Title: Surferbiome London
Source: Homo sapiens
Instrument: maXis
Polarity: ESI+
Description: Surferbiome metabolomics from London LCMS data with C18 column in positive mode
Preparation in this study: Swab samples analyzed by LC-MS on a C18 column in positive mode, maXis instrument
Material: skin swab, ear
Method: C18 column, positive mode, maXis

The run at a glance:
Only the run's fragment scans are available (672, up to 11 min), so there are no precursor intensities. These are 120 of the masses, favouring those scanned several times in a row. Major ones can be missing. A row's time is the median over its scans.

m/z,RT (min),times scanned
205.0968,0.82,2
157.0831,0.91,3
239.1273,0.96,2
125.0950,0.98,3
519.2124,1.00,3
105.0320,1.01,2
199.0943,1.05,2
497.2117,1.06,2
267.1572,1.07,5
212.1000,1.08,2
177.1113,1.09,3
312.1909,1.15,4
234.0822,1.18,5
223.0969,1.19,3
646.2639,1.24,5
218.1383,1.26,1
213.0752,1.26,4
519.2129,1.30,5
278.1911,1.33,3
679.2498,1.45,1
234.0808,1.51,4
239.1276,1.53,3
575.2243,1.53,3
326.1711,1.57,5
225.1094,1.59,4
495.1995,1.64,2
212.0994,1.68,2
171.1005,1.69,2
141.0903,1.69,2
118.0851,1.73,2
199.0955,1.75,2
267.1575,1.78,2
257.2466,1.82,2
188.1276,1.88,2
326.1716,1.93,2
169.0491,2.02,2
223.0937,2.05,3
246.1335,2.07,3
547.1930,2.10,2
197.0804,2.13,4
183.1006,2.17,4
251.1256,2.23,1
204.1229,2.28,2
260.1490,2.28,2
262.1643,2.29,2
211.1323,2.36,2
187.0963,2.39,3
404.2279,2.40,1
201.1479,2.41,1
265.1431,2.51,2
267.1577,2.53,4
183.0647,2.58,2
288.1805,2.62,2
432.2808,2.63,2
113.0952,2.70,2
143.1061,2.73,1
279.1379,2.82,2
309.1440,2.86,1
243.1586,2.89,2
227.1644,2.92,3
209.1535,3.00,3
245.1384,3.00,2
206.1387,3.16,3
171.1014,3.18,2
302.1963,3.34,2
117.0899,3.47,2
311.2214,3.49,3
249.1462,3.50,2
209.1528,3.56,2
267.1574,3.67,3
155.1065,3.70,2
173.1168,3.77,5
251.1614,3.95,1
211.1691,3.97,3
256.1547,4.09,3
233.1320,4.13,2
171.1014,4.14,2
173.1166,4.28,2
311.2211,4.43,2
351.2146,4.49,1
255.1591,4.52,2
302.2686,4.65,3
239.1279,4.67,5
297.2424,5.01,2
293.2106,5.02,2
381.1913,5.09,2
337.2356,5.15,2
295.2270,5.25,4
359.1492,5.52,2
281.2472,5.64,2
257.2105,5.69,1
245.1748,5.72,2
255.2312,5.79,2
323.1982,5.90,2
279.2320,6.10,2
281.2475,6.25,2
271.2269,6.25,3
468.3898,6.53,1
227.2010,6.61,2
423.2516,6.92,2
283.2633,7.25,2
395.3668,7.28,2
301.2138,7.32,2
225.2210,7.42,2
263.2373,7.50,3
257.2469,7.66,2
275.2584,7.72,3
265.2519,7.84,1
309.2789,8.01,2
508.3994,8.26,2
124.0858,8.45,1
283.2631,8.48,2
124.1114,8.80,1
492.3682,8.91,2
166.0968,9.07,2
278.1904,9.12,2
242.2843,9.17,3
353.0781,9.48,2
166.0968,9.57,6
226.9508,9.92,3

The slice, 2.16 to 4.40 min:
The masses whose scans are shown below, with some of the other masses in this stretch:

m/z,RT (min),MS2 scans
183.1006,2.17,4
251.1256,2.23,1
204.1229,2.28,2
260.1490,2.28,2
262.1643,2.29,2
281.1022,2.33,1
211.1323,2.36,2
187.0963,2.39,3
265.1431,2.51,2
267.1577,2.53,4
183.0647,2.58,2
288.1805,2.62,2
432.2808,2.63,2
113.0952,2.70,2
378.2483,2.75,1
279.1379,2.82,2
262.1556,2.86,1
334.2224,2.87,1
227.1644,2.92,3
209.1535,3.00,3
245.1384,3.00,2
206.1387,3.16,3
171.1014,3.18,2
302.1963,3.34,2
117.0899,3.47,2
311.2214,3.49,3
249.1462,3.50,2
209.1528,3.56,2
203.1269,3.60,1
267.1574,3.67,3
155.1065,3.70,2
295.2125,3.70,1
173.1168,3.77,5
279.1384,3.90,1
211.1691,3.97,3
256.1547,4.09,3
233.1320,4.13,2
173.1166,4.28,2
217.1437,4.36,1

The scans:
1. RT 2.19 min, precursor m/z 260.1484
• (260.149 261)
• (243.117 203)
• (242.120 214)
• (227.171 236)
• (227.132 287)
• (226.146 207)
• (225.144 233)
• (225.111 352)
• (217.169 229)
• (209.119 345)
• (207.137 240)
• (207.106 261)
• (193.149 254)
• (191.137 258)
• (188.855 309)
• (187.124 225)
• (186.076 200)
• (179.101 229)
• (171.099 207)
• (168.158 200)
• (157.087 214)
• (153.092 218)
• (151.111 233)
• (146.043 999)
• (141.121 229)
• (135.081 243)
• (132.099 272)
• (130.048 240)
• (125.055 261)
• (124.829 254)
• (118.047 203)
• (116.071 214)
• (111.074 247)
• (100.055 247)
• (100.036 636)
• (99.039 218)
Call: Losses from the precursor: H2O + NH3 to 225.111. Ion formula probably C12H22NO5+. This scan alone may not settle the call. Much of the strong signal is not assigned to this ion.

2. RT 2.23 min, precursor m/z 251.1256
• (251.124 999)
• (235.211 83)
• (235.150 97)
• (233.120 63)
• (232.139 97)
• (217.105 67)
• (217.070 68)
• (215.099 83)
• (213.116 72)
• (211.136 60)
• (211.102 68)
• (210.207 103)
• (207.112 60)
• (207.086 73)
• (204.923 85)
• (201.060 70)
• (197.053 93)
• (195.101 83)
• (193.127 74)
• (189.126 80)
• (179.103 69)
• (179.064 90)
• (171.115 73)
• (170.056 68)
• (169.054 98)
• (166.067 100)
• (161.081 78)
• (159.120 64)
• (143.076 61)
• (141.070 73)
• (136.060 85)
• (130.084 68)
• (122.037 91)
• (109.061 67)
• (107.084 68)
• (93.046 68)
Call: Ion formula C12H20NaO4+; adduct and structure open. Another ion of the same compound would help confirm this.

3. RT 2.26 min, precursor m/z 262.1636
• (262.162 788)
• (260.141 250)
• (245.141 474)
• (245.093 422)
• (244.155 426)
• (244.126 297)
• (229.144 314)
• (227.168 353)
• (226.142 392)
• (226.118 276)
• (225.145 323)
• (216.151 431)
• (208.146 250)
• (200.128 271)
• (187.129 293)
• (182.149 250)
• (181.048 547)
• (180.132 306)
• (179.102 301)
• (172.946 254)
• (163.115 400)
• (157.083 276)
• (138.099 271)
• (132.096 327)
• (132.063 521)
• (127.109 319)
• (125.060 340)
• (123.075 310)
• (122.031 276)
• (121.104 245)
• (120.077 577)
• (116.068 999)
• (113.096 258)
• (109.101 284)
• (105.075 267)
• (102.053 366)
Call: Losses from the precursor: 2 H2O to 226.142. Ion formula probably C12H24NO5+. This scan alone may not settle the call. Much of the strong signal is not assigned to this ion.

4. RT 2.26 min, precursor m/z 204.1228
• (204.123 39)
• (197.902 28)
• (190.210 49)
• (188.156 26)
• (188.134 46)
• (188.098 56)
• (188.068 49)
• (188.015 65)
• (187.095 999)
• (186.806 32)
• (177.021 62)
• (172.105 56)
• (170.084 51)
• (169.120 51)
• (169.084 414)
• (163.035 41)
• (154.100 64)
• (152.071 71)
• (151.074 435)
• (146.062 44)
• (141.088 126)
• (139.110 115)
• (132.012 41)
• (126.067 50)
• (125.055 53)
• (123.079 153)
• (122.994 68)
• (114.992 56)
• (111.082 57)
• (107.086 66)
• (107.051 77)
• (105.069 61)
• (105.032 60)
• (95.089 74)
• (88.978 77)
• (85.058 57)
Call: Losses from the precursor: NH3 to 187.095, H2O + NH3 to 169.084. Ion C9H18NO4+, likely [M+NH4]+ of C9H14O4; structure open. This scan alone may not settle the call. (p = 0.91)

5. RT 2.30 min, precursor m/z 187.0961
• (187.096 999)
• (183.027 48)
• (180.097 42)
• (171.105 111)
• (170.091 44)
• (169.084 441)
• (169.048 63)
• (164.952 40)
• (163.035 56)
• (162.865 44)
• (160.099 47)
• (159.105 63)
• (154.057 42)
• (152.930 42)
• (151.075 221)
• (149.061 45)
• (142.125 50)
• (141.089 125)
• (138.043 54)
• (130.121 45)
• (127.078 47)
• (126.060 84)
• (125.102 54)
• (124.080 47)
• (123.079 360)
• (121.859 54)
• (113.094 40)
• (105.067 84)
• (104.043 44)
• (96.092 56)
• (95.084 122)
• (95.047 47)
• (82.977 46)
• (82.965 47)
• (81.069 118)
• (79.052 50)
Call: Losses from the precursor: H2O to 169.084, 2 H2O to 151.075, CH2O2 to 141.089, CH2O2 + H2O to 123.079. Ion C9H15O4+, likely [M+H]+ of C9H14O4; structure open.

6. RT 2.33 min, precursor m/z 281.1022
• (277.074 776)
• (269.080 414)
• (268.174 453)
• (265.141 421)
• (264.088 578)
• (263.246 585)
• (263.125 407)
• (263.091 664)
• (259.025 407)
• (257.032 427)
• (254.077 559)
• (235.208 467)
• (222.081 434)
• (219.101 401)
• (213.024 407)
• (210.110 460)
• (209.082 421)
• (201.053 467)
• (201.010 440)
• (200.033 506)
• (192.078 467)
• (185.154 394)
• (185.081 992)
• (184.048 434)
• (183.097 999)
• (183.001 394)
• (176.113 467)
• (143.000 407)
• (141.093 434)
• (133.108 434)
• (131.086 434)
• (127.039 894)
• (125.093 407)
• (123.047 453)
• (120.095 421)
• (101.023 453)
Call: Losses from the precursor: H2O to 263.091. Ion formula probably C14H17O6+. Much of the strong signal is not assigned to this ion.

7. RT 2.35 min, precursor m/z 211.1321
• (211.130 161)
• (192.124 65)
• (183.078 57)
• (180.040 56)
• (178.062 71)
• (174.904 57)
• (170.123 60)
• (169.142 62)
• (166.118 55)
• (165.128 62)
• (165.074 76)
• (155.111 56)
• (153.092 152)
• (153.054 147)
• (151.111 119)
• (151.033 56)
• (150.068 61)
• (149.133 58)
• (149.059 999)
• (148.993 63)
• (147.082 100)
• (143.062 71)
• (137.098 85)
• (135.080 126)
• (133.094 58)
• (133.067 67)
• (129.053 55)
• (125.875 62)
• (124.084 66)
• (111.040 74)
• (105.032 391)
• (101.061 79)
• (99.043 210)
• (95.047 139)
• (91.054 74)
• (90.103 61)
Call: Losses from the precursor: C2H4O2 to 151.111. Ion formula probably C12H19O3+. (p = 0.54)

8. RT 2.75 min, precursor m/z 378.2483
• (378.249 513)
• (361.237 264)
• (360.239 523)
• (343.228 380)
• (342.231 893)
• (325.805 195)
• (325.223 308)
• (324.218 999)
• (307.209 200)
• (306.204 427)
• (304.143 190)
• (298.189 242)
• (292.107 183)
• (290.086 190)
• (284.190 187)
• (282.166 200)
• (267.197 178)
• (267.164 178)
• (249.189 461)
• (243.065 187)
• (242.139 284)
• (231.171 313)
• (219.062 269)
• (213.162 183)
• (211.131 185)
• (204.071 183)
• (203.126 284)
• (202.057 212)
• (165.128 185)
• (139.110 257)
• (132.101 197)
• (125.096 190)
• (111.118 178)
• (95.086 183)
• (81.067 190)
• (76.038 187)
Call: Ion formula probably C18H36NO7+. This scan alone may not settle the call.

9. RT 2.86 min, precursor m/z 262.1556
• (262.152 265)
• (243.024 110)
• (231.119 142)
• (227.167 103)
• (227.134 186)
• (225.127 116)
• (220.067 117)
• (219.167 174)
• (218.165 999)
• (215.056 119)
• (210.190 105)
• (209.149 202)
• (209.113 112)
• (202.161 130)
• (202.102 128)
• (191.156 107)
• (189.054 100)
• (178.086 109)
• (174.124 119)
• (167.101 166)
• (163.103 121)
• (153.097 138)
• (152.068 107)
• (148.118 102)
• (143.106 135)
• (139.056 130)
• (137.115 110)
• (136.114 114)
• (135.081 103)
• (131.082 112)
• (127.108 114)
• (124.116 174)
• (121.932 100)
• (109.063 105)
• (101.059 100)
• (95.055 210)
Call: Losses from the precursor: CO2 to 218.165. Small ions: 135.081 C9H11O+.

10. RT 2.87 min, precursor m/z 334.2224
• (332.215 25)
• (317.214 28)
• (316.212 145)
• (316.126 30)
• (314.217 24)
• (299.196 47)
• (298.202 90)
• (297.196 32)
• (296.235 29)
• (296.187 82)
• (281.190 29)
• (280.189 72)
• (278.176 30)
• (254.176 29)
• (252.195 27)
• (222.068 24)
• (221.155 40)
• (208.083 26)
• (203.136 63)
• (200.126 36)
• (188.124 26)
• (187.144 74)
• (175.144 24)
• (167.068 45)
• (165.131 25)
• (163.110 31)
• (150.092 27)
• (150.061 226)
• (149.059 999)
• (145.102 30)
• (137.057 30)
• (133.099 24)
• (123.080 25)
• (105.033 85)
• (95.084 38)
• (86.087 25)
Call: Ion C16H32NO6+, likely [M+H]+ of C16H31NO6; structure open. This scan alone may not settle the call. (p = 0.87)

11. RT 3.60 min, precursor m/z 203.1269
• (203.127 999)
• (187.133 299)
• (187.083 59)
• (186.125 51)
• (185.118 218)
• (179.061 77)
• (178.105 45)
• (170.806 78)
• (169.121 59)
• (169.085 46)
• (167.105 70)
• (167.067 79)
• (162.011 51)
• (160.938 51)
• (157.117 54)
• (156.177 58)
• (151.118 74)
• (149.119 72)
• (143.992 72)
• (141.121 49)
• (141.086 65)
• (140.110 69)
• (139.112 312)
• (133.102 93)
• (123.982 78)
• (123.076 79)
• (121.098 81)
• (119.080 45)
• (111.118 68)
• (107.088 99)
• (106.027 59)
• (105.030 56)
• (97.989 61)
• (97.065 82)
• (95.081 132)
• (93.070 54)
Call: Losses from the precursor: 2 H2O to 167.105. Ion formula probably C10H19O4+.

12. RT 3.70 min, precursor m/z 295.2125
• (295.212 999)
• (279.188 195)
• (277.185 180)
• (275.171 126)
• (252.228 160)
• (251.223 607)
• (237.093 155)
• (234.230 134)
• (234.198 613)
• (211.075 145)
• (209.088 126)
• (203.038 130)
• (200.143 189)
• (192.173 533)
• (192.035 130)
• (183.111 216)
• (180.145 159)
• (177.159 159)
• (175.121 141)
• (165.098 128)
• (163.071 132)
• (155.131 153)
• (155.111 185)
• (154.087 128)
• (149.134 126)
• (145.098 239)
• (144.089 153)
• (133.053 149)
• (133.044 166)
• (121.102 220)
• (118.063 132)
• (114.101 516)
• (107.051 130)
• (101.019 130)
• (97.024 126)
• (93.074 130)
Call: Losses from the precursor: CO2 to 251.223.

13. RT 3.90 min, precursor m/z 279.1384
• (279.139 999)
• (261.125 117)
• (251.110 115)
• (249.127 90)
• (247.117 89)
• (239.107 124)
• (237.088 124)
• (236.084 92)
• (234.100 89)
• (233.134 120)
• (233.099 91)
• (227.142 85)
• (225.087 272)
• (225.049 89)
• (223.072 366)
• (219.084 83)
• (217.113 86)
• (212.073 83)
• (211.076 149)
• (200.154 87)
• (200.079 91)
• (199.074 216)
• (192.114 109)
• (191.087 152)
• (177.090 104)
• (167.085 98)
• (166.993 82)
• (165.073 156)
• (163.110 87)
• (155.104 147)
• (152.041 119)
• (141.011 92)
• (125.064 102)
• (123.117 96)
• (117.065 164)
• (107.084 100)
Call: Losses from the precursor: CH2O to 249.127, C5H8 to 211.076. Small ions: 123.117 C9H15+, 117.065 C4H9N2O2+.

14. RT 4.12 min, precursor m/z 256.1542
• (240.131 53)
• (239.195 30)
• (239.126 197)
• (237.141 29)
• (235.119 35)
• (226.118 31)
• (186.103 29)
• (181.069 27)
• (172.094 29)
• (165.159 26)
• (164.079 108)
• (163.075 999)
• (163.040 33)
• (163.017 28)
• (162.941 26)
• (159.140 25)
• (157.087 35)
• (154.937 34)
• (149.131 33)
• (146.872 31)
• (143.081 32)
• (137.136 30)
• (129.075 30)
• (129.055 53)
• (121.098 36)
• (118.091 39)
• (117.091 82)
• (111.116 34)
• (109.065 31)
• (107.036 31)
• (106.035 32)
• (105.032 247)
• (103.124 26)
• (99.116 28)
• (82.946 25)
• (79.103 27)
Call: Ion C13H22NO4+, likely [M+NH4]+ of C13H18O4; structure open. (p = 0.93) Class: Benzene and substituted derivatives.

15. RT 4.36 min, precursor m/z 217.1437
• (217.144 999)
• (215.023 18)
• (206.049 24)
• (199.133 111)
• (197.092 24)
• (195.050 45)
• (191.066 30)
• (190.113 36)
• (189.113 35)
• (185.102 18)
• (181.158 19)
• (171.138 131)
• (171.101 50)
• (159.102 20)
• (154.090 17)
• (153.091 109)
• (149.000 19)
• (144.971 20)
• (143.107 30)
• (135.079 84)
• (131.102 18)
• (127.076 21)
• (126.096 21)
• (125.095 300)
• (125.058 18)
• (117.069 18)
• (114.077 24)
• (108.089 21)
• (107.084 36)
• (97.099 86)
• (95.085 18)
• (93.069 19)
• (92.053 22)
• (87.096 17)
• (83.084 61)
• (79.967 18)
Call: Ion C11H21O4+, likely [M+H]+ of C11H20O4; structure open. (p = 0.92).
Chance of each structure for C11H20O4 [M+H]+:
- 54% azelaic acid monoethyl ester, CCOC(=O)CCCCCCCC(=O)O
- 3% Undecanedioic acid, O=C(O)CCCCCCCCCC(=O)O
- 43% not listed

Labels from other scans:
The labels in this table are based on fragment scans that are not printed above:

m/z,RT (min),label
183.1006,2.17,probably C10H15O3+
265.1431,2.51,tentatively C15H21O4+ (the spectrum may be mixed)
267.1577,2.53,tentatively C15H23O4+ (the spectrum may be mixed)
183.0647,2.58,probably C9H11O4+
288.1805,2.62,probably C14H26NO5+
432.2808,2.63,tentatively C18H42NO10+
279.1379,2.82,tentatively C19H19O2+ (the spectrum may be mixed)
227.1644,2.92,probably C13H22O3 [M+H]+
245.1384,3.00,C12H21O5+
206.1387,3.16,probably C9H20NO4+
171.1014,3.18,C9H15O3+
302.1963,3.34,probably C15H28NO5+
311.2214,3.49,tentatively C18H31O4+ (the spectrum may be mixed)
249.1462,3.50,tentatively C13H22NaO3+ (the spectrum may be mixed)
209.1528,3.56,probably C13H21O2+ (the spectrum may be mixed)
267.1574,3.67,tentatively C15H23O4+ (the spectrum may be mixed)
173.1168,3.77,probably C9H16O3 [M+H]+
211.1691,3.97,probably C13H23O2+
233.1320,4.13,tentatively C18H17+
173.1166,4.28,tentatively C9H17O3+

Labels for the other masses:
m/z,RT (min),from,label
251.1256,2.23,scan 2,probably C12H20NaO4+
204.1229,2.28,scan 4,probably C9H14O4 [M+NH4]+
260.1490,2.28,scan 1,tentatively C12H22NO5+ (the spectrum may be mixed)
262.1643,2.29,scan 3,tentatively C12H24NO5+ (the spectrum may be mixed)
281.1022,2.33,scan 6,tentatively C14H17O6+ (the spectrum may be mixed)
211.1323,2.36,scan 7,tentatively C12H19O3+
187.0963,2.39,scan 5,probably C9H14O4 [M+H]+
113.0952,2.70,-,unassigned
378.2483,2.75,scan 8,tentatively C18H36NO7+
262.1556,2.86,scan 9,unassigned
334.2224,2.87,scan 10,probably C16H31NO6 [M+H]+
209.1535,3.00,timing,probably [M+H-H2O]+ of the molecule that gives 227.1644 (C13H22O3)
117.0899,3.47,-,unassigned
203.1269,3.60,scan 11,tentatively C10H19O4+
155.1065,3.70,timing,probably [M+H-H2O]+ of the molecule that gives 173.1168 (C9H16O3)
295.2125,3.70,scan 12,unassigned
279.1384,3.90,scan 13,unassigned
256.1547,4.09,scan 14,probably C13H18O4 [M+NH4]+
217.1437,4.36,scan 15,probably C11H20O4 [M+H]+

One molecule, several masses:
- At 2.92 min, 2 masses probably come from one molecule, C13H22O3: 227.1644 [M+H]+ and 209.1535 [M+H-H2O]+.
- At 3.77 min, 2 masses probably come from one molecule, C9H16O3: 173.1168 [M+H]+ and 155.1065 [M+H-H2O]+.